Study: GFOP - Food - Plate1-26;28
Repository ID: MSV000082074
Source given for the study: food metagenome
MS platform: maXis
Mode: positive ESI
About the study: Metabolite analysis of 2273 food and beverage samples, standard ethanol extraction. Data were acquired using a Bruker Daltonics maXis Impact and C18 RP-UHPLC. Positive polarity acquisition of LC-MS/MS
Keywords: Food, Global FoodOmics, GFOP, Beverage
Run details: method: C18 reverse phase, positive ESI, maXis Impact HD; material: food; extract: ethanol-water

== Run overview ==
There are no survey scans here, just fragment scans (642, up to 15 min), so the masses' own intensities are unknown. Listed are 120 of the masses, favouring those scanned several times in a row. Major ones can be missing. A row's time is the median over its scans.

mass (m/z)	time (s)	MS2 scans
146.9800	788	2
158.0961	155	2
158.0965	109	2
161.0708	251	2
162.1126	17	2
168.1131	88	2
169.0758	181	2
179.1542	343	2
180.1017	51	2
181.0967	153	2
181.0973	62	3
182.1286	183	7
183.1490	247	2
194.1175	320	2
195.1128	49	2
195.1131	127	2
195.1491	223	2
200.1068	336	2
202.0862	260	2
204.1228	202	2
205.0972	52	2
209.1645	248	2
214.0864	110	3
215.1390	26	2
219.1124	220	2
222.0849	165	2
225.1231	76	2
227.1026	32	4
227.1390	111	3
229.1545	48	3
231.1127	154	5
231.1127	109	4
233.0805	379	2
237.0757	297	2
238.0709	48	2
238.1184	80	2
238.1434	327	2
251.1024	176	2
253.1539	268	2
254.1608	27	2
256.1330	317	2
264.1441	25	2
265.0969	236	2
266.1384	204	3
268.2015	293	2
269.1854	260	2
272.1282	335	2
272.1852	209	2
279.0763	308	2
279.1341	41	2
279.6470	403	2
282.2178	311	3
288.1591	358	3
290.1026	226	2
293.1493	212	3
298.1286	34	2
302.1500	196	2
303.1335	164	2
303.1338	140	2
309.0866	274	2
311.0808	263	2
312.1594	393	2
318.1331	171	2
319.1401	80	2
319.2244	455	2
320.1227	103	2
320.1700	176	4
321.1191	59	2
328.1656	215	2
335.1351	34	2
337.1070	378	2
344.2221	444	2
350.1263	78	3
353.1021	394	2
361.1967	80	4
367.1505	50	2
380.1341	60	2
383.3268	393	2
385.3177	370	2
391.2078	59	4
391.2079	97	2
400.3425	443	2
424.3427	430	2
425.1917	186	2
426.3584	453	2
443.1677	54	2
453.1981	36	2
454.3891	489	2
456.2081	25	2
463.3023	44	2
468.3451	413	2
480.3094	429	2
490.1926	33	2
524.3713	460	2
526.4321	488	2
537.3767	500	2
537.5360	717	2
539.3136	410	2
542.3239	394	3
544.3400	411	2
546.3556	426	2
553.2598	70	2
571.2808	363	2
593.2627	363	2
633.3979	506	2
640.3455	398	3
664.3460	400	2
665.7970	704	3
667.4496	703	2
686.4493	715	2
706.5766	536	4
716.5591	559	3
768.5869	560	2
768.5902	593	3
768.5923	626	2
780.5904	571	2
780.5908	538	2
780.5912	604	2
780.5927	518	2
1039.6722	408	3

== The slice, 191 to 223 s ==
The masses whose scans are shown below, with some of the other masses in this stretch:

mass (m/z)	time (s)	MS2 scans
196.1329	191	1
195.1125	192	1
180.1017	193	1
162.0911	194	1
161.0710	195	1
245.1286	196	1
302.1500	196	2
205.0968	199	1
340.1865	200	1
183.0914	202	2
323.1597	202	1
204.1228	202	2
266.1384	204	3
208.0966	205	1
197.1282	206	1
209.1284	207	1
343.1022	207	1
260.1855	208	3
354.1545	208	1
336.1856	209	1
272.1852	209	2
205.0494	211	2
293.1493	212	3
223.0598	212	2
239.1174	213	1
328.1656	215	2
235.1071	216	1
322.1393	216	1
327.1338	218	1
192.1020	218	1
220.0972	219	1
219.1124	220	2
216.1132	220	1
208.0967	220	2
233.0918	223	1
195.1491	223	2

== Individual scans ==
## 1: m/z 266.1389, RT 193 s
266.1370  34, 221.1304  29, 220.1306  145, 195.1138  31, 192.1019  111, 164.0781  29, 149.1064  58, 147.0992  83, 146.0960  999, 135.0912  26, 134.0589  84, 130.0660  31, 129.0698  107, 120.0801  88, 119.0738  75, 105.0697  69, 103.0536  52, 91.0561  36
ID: Composition C14H20NO4+; not identified further. (p = 1.00). Class: Carboxylic acids and derivatives.
Assigned peaks:
- 103.0536 C8H7+
- 105.0697 C8H9+
- 120.0801 C8H10N+
- 129.0698 C10H9+
- 146.0960 C10H12N+
- 192.1019 C11H14NO2+
- 266.1370 C14H20NO4+ precursor

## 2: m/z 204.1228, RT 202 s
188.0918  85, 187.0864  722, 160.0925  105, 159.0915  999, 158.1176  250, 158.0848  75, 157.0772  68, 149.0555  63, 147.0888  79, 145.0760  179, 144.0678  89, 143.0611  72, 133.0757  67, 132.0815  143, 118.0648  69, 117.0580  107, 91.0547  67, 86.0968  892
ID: Composition C9H18NO4+; not identified further. Some main peaks are unassigned, so the spectrum may be mixed.

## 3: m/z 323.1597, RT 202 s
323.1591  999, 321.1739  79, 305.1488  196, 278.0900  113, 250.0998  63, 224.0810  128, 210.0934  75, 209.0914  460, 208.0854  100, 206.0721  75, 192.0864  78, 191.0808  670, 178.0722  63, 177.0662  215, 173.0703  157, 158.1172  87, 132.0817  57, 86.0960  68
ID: Tentative composition C16H23N2O5+. The call may need more than this one scan. (p = 0.57).
Assigned peaks:
- 86.0960 C5H12N+
- 132.0817 C9H10N+
- 158.1172 C8H16NO2+
- 173.0703 C10H9N2O+
- 177.0662 C9H9N2O2+
- 191.0808 C10H11N2O2+
- 206.0721 C15H10O+•
- 209.0914 C10H13N2O3+
- 305.1488 C16H21N2O4+
- 323.1591 C16H23N2O5+ precursor

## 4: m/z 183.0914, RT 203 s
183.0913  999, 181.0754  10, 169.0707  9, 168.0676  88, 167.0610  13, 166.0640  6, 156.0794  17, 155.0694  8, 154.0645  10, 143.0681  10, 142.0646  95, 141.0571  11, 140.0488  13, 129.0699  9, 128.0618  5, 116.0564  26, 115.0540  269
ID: Composition C12H11N2+; not identified further. (p = 1.00). Class: Harmala alkaloids.
Assigned peaks:
- 115.0540 C9H7+
- 140.0488 C10H6N+
- 142.0646 C10H8N+
- 167.0610 C11H7N2+
- 168.0676 C11H8N2+•
- 183.0913 C12H11N2+ precursor

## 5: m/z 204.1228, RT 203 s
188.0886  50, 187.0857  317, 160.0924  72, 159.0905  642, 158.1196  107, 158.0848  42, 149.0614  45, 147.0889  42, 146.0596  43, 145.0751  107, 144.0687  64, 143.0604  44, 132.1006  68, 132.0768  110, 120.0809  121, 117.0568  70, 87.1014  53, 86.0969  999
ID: Composition C9H18NO4+; not identified further.

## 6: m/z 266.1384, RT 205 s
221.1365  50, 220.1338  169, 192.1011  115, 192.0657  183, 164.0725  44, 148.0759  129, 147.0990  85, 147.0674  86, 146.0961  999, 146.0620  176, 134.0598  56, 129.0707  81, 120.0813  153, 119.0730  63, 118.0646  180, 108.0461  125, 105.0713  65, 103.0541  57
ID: Composition C14H20NO4+; not identified further. (p = 1.00). Class: Carboxylic acids and derivatives.
Assigned peaks:
- 103.0541 C8H7+
- 118.0646 C8H8N+
- 120.0813 C8H10N+
- 129.0707 C10H9+
- 134.0598 C8H8NO+
- 146.0961 C10H12N+
- 148.0759 C9H10NO+
- 192.0657 C10H10NO3+
- 192.1011 C11H14NO2+
- 220.1338 C13H18NO2+

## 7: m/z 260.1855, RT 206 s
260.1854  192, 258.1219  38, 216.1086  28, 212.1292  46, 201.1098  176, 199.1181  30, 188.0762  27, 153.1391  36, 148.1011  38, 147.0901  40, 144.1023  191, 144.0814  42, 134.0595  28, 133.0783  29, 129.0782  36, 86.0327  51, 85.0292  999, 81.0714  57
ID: Composition C13H26NO4+; not identified further. (p = 1.00). Class: Fatty Acyls.
Assigned peaks:
- 85.0292 C4H5O2+
- 144.0814 C10H10N+
- 144.1023 C7H14NO2+
- 212.1292 C11H18NO3+
- 260.1854 C13H26NO4+ precursor

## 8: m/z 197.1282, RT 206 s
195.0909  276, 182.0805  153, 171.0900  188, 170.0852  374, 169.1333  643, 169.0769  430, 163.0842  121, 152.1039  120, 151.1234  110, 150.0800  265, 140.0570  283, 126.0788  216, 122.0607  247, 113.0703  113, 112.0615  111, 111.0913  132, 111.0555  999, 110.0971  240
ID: Likely formula C10H16N2O2 ([M+H]+, ion C10H17N2O2+). (p = 0.79).
Assigned peaks:
- 110.0971 C7H12N+
- 111.0555 C5H7N2O+
- 111.0913 C6H11N2+
- 113.0703 C5H9N2O+
- 122.0607 C7H8NO+
- 151.1234 C9H15N2+
- 169.1333 C9H17N2O+

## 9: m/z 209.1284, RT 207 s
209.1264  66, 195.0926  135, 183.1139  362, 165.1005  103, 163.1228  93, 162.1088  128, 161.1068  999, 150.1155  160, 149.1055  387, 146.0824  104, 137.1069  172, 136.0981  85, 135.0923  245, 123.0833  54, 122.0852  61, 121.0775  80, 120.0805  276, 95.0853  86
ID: Tentative composition C11H17N2O2+. The call may need more than this one scan. (p = 0.83).
Assigned peaks:
- 95.0853 C7H11+
- 120.0805 C8H10N+
- 135.0923 C8H11N2+
- 137.1069 C8H13N2+
- 150.1155 C9H14N2+•
- 161.1068 C10H13N2+
- 163.1228 C10H15N2+
- 183.1139 C9H15N2O2+
- 209.1264 C11H17N2O2+ precursor

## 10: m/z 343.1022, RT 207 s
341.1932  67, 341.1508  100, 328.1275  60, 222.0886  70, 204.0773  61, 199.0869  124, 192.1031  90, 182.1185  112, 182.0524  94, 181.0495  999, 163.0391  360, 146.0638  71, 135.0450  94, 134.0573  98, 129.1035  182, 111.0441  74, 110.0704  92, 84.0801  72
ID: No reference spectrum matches. No formula scored well. Neutral losses: C6H10O5 to 181.0495, C6H12O6 to 163.0391. By mass alone: 111.0441 C6H7O2+.

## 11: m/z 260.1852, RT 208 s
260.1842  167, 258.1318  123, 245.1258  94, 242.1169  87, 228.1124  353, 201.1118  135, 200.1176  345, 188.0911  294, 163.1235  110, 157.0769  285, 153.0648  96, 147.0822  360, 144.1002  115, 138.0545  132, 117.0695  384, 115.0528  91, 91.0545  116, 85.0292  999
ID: Tentative composition C13H26NO4+. (p = 0.66).
Assigned peaks:
- 85.0292 C4H5O2+
- 91.0545 C7H7+
- 117.0695 C9H9+
- 138.0545 C7H8NO2+
- 188.0911 C8H14NO4+
- 201.1118 C10H17O4+
- 260.1842 C13H26NO4+ precursor

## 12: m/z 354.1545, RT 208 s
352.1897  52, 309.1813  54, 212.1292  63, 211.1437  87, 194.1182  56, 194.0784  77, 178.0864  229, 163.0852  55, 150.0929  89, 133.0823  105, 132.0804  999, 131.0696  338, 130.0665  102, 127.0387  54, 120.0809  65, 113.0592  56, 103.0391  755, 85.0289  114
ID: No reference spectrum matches. No formula scored well. By mass alone: 132.0804 C9H10N+, 127.0387 C6H7O3+, 120.0809 C8H10N+, 103.0391 C4H7O3+, 85.0289 C4H5O2+.

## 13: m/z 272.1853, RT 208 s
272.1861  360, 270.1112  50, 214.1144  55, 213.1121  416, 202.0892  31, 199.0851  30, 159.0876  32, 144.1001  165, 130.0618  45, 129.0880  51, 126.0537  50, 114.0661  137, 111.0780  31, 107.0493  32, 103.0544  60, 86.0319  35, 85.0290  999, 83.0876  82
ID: Composition C14H26NO4+; not identified further. (p = 0.93). Class: Fatty Acyls. This scan alone may not settle the call.
Assigned peaks:
- 85.0290 C4H5O2+
- 103.0544 C8H7+
- 213.1121 C11H17O4+
- 272.1861 C14H26NO4+ precursor

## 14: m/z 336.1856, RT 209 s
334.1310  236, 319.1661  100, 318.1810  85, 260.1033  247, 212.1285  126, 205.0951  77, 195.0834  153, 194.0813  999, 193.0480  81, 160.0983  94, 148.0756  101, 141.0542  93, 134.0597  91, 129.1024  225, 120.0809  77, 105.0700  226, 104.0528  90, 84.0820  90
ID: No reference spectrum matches. No formula scored well. By mass alone: 129.1024 C6H13N2O+, 120.0809 C8H10N+, 105.0700 C8H9+.

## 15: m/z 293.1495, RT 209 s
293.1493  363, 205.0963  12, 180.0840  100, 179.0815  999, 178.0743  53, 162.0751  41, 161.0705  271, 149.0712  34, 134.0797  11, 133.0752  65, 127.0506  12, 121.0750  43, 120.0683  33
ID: Tentative composition C15H21N2O4+. (p = 0.70).
Assigned peaks:
- 133.0752 C8H9N2+
- 161.0705 C9H9N2O+
- 179.0815 C9H11N2O2+
- 293.1493 C15H21N2O4+ precursor

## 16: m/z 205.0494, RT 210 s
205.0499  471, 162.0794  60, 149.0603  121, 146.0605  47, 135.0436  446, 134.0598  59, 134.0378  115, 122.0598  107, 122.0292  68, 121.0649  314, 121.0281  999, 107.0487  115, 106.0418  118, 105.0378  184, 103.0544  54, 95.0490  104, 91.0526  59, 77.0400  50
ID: Likely formula C11H8O4 ([M+H]+, ion C11H9O4+). (p = 0.70).
Assigned peaks:
- 103.0544 C8H7+
- 106.0418 C7H6O+•
- 107.0487 C7H7O+
- 121.0281 C7H5O2+
- 121.0649 C8H9O+
- 135.0436 C8H7O2+
- 149.0603 C9H9O2+
- 205.0499 C11H9O4+ precursor
Structure candidates for C11H8O4 [M+H]+, most likely first:
- 3-hydroxy-2-(4-hydroxyphenyl)pyran-4-one, O=c1ccoc(-c2ccc(O)cc2)c1O 0.09
- 6-[(E)-2-(furan-2-yl)ethenyl]-4-hydroxypyran-2-one, O=c1cc(O)cc(C=Cc2ccco2)o1 0.05
- not listed 0.86

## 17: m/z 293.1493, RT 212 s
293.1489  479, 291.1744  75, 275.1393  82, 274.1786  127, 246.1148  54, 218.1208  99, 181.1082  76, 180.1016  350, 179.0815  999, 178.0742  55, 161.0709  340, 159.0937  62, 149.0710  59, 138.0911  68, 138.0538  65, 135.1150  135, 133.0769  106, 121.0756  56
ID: Likely formula C15H20N2O4 ([M+H]+, ion C15H21N2O4+). (p = 0.80).
Assigned peaks:
- 121.0756 C7H9N2+
- 133.0769 C8H9N2+
- 138.0911 C8H12NO+
- 149.0710 C8H9N2O+
- 161.0709 C9H9N2O+
- 179.0815 C9H11N2O2+
- 180.1016 C10H14NO2+
- 275.1393 C15H19N2O3+
- 293.1489 C15H21N2O4+ precursor

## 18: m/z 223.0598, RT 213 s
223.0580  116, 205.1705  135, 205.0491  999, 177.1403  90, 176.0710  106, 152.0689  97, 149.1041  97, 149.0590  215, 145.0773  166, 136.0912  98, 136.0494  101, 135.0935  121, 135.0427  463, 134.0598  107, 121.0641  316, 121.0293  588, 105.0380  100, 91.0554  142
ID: Tentative composition C11H11O5+. This ion alone may not settle the call. (p = 0.88).
Assigned peaks:
- 121.0293 C7H5O2+
- 121.0641 C8H9O+
- 149.0590 C9H9O2+
- 205.0491 C11H9O4+
- 223.0580 C11H11O5+ precursor

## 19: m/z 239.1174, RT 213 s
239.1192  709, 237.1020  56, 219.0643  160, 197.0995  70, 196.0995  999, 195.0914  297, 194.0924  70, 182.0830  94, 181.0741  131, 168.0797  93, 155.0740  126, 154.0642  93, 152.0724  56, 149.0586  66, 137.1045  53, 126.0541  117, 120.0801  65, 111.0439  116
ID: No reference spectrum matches. Candidate ion formulas, none certain: C15H15N2O+ 0.24.

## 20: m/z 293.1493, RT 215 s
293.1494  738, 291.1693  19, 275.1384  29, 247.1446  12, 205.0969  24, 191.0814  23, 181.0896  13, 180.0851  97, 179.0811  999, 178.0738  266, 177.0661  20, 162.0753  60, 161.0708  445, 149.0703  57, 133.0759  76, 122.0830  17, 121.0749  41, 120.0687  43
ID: Tentative composition C15H21N2O4+. (p = 0.70).
Assigned peaks:
- 133.0759 C8H9N2+
- 149.0703 C8H9N2O+
- 161.0708 C9H9N2O+
- 178.0738 C9H10N2O2+•
- 179.0811 C9H11N2O2+
- 293.1494 C15H21N2O4+ precursor

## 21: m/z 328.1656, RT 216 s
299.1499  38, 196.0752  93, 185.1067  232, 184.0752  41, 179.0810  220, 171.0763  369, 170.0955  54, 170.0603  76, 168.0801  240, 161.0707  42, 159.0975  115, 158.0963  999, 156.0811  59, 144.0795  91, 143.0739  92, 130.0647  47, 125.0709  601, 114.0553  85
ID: Likely formula C18H21N3O3 ([M+H]+, ion C18H22N3O3+). (p = 0.99). Class: Harmala alkaloids.
Assigned peaks:
- 114.0553 C5H8NO2+
- 125.0709 C6H9N2O+
- 130.0647 C9H8N+
- 156.0811 C11H10N+
- 158.0963 C11H12N+
- 161.0707 C9H9N2O+
- 168.0801 C12H10N+
- 170.0603 C11H8NO+
- 170.0955 C12H12N+
- 171.0763 C7H11N2O3+
- 179.0810 C9H11N2O2+
- 184.0752 C12H10NO+
- 185.1067 C12H13N2+
- 196.0752 C13H10NO+
Structure candidates for C18H21N3O3 [M+H]+, most likely first:
- CC1NC(C(=O)N2CCCC2C(=O)O)Cc2c1[nH]c1ccccc21 (in silico) 0.17
- not listed 0.83

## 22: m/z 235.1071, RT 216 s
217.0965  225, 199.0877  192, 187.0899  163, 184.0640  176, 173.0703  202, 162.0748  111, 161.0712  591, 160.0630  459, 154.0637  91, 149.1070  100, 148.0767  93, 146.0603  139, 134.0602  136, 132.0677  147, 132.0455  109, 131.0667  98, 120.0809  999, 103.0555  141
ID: Tentative composition C12H15N2O3+. (p = 0.66).
Assigned peaks:
- 120.0809 C8H10N+
- 132.0677 C8H8N2+•
- 134.0602 C8H8NO+
- 146.0603 C9H8NO+
- 148.0767 C9H10NO+
- 149.1070 C9H13N2+
- 160.0630 C9H8N2O+•
- 161.0712 C9H9N2O+
- 173.0703 C10H9N2O+
- 184.0640 C11H8N2O+•
- 217.0965 C12H13N2O2+
Structure candidates for C12H14N2O3 [M+H]+, most likely first:
- Diproqualone, Cc1nc2ccccc2c(=O)n1CC(O)CO 0.16
- not listed 0.84

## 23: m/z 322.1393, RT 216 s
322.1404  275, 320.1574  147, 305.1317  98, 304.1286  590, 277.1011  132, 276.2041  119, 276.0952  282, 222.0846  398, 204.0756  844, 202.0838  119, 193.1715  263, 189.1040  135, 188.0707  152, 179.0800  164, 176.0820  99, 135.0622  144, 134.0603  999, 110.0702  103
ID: Tentative composition C15H20N3O5+.

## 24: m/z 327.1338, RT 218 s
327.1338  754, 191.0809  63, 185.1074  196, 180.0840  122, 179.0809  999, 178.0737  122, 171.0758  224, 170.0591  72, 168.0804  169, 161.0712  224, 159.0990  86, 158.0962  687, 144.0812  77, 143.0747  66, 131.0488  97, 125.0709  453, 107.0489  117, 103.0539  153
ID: Likely formula C18H18N2O4 ([M+H]+, ion C18H19N2O4+). (p = 0.79). Class: Fluorenes.
Assigned peaks:
- 103.0539 C8H7+
- 107.0489 C7H7O+
- 125.0709 C6H9N2O+
- 131.0488 C9H7O+
- 144.0812 C10H10N+
- 158.0962 C11H12N+
- 161.0712 C9H9N2O+
- 168.0804 C12H10N+
- 170.0591 C11H8NO+
- 171.0758 C7H11N2O3+
- 178.0737 C9H10N2O2+•
- 179.0809 C9H11N2O2+
- 185.1074 C12H13N2+
- 191.0809 C10H11N2O2+
- 327.1338 C18H19N2O4+ precursor
Structure candidates for C18H18N2O4 [M+H]+, most likely first:
- Fmoc-Dap-OH, NCC(NC(=O)OCC1c2ccccc2-c2ccccc21)C(=O)O 0.32
- NC(CNC(=O)OCC1c2ccccc2-c2ccccc21)C(=O)O 0.20
- NC(=O)C(CO)NC(=O)OCC1c2ccccc2-c2ccccc21 0.04
- not listed 0.44

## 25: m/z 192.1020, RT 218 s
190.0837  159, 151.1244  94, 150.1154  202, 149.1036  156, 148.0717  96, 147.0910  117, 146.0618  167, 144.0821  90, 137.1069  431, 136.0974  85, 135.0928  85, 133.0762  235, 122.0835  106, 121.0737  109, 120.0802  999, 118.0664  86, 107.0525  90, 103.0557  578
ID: Composition C11H14NO2+; not identified further.

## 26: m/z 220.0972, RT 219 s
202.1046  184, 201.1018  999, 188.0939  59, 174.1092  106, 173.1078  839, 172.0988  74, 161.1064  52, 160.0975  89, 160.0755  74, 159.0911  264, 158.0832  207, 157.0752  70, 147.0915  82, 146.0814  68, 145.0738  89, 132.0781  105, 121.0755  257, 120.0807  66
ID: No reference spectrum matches. No formula scored well. By mass alone: 147.0915 C9H11N2+, 120.0807 C8H10N+.

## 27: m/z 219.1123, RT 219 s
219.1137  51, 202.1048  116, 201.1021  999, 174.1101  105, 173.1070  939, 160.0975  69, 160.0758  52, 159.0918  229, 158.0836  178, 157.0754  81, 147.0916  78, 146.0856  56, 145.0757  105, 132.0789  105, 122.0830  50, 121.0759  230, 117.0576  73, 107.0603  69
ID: Likely formula C12H14N2O2 ([M+H]+, ion C12H15N2O2+). (p = 0.99).
Assigned peaks:
- 107.0603 C6H7N2+
- 121.0759 C7H9N2+
- 145.0757 C9H9N2+
- 147.0916 C9H11N2+
- 157.0754 C10H9N2+
- 158.0836 C10H10N2+•
- 159.0918 C10H11N2+
- 160.0758 C10H10NO+
- 173.1070 C11H13N2+
- 201.1021 C12H13N2O+
- 219.1137 C12H15N2O2+ precursor
Structure candidates for C12H14N2O2 [M+H]+, most likely first:
- [5-[(3,6-dimethylpyrazin-2-yl)methyl]furan-2-yl]methanol, Cc1cnc(C)c(Cc2ccc(CO)o2)n1 0.06
- [5-[(3,5-dimethylpyrazin-2-yl)methyl]furan-2-yl]methanol, Cc1cnc(Cc2ccc(CO)o2)c(C)n1 0.05
- not listed 0.89

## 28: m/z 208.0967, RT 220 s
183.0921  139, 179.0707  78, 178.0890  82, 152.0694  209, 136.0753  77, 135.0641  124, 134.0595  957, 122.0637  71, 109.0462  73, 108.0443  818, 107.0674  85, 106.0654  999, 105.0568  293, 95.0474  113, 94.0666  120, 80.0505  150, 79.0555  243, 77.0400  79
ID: [M+H]+ of C11H13NO3; best candidate, uncertain: Hydrastinine, CN1CCc2cc3c(cc2C1O)OCO3. This scan alone may not settle the call. (p = 0.52).
Assigned peaks:
- 80.0505 C5H6N+
- 105.0568 C7H7N+•
- 106.0654 C7H8N+
- 108.0443 C6H6NO+
- 134.0595 C8H8NO+
- 136.0753 C8H10NO+
- 179.0707 C10H11O3+
Structure candidates for C11H13NO3 [M+H]+, most likely first:
- Hydrastinine, CN1CCc2cc3c(cc2C1O)OCO3 0.52
- not listed 0.48

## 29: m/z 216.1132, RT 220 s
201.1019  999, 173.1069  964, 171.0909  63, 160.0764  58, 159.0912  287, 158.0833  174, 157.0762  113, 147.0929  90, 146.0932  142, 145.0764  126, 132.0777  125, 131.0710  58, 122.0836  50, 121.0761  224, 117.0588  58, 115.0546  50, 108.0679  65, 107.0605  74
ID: Composition C12H14N3O+; not identified further. (p = 0.95).
Assigned peaks:
- 107.0605 C6H7N2+
- 115.0546 C9H7+
- 121.0761 C7H9N2+
- 145.0764 C9H9N2+
- 157.0762 C10H9N2+
- 158.0833 C10H10N2+•
- 159.0912 C10H11N2+
- 160.0764 C10H10NO+
- 171.0909 C11H11N2+
- 173.1069 C11H13N2+

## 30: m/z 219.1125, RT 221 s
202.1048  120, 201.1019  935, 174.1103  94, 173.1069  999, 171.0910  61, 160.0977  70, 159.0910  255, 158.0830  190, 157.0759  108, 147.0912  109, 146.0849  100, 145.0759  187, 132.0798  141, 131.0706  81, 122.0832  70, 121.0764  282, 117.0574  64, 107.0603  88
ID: Likely formula C12H14N2O2 ([M+H]+, ion C12H15N2O2+). (p = 0.99).
Assigned peaks:
- 107.0603 C6H7N2+
- 121.0764 C7H9N2+
- 132.0798 C9H10N+
- 145.0759 C9H9N2+
- 147.0912 C9H11N2+
- 157.0759 C10H9N2+
- 158.0830 C10H10N2+•
- 159.0910 C10H11N2+
- 171.0910 C11H11N2+
- 173.1069 C11H13N2+
- 201.1019 C12H13N2O+
Structure candidates for C12H14N2O2 [M+H]+, most likely first:
- [5-[(3,6-dimethylpyrazin-2-yl)methyl]furan-2-yl]methanol, Cc1cnc(C)c(Cc2ccc(CO)o2)n1 0.06
- [5-[(3,5-dimethylpyrazin-2-yl)methyl]furan-2-yl]methanol, Cc1cnc(Cc2ccc(CO)o2)c(C)n1 0.05
- not listed 0.89

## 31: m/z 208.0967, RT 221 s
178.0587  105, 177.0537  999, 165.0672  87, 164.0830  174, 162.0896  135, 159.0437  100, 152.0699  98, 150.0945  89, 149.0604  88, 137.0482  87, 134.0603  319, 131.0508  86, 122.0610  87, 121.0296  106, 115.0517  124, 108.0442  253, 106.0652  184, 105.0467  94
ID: Composition C11H14NO3+; not identified further.

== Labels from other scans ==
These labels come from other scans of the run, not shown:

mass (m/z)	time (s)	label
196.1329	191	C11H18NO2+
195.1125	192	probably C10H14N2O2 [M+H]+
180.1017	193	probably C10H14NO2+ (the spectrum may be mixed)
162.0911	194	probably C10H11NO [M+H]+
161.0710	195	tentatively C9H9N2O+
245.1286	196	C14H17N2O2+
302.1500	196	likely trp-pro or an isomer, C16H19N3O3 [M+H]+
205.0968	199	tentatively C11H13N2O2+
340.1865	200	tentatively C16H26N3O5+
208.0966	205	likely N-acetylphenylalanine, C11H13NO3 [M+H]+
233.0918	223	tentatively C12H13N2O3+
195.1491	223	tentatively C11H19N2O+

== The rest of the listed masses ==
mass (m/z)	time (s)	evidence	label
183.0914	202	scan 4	C12H11N2+
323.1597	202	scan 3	tentatively C16H23N2O5+
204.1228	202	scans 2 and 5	probably C9H18NO4+ (the spectrum may be mixed)
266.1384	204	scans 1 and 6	C14H20NO4+
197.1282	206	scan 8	probably C10H16N2O2 [M+H]+
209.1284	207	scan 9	tentatively C11H17N2O2+
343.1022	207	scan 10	not assigned
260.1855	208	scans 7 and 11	C13H26NO4+
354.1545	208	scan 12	not assigned
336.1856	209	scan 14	not assigned
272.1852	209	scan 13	probably C14H26NO4+
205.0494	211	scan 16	probably C11H8O4 [M+H]+
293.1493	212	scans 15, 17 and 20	probably C15H20N2O4 [M+H]+
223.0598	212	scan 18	tentatively C11H11O5+
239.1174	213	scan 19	not assigned
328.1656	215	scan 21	probably C18H21N3O3 [M+H]+
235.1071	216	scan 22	tentatively C12H15N2O3+
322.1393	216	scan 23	tentatively C15H20N3O5+
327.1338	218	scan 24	probably C18H18N2O4 [M+H]+
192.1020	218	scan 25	probably C11H14NO2+
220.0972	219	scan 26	not assigned
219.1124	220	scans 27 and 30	probably C12H14N2O2 [M+H]+
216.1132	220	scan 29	C12H14N3O+
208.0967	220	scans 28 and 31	tentatively Hydrastinine, C11H13NO3 [M+H]+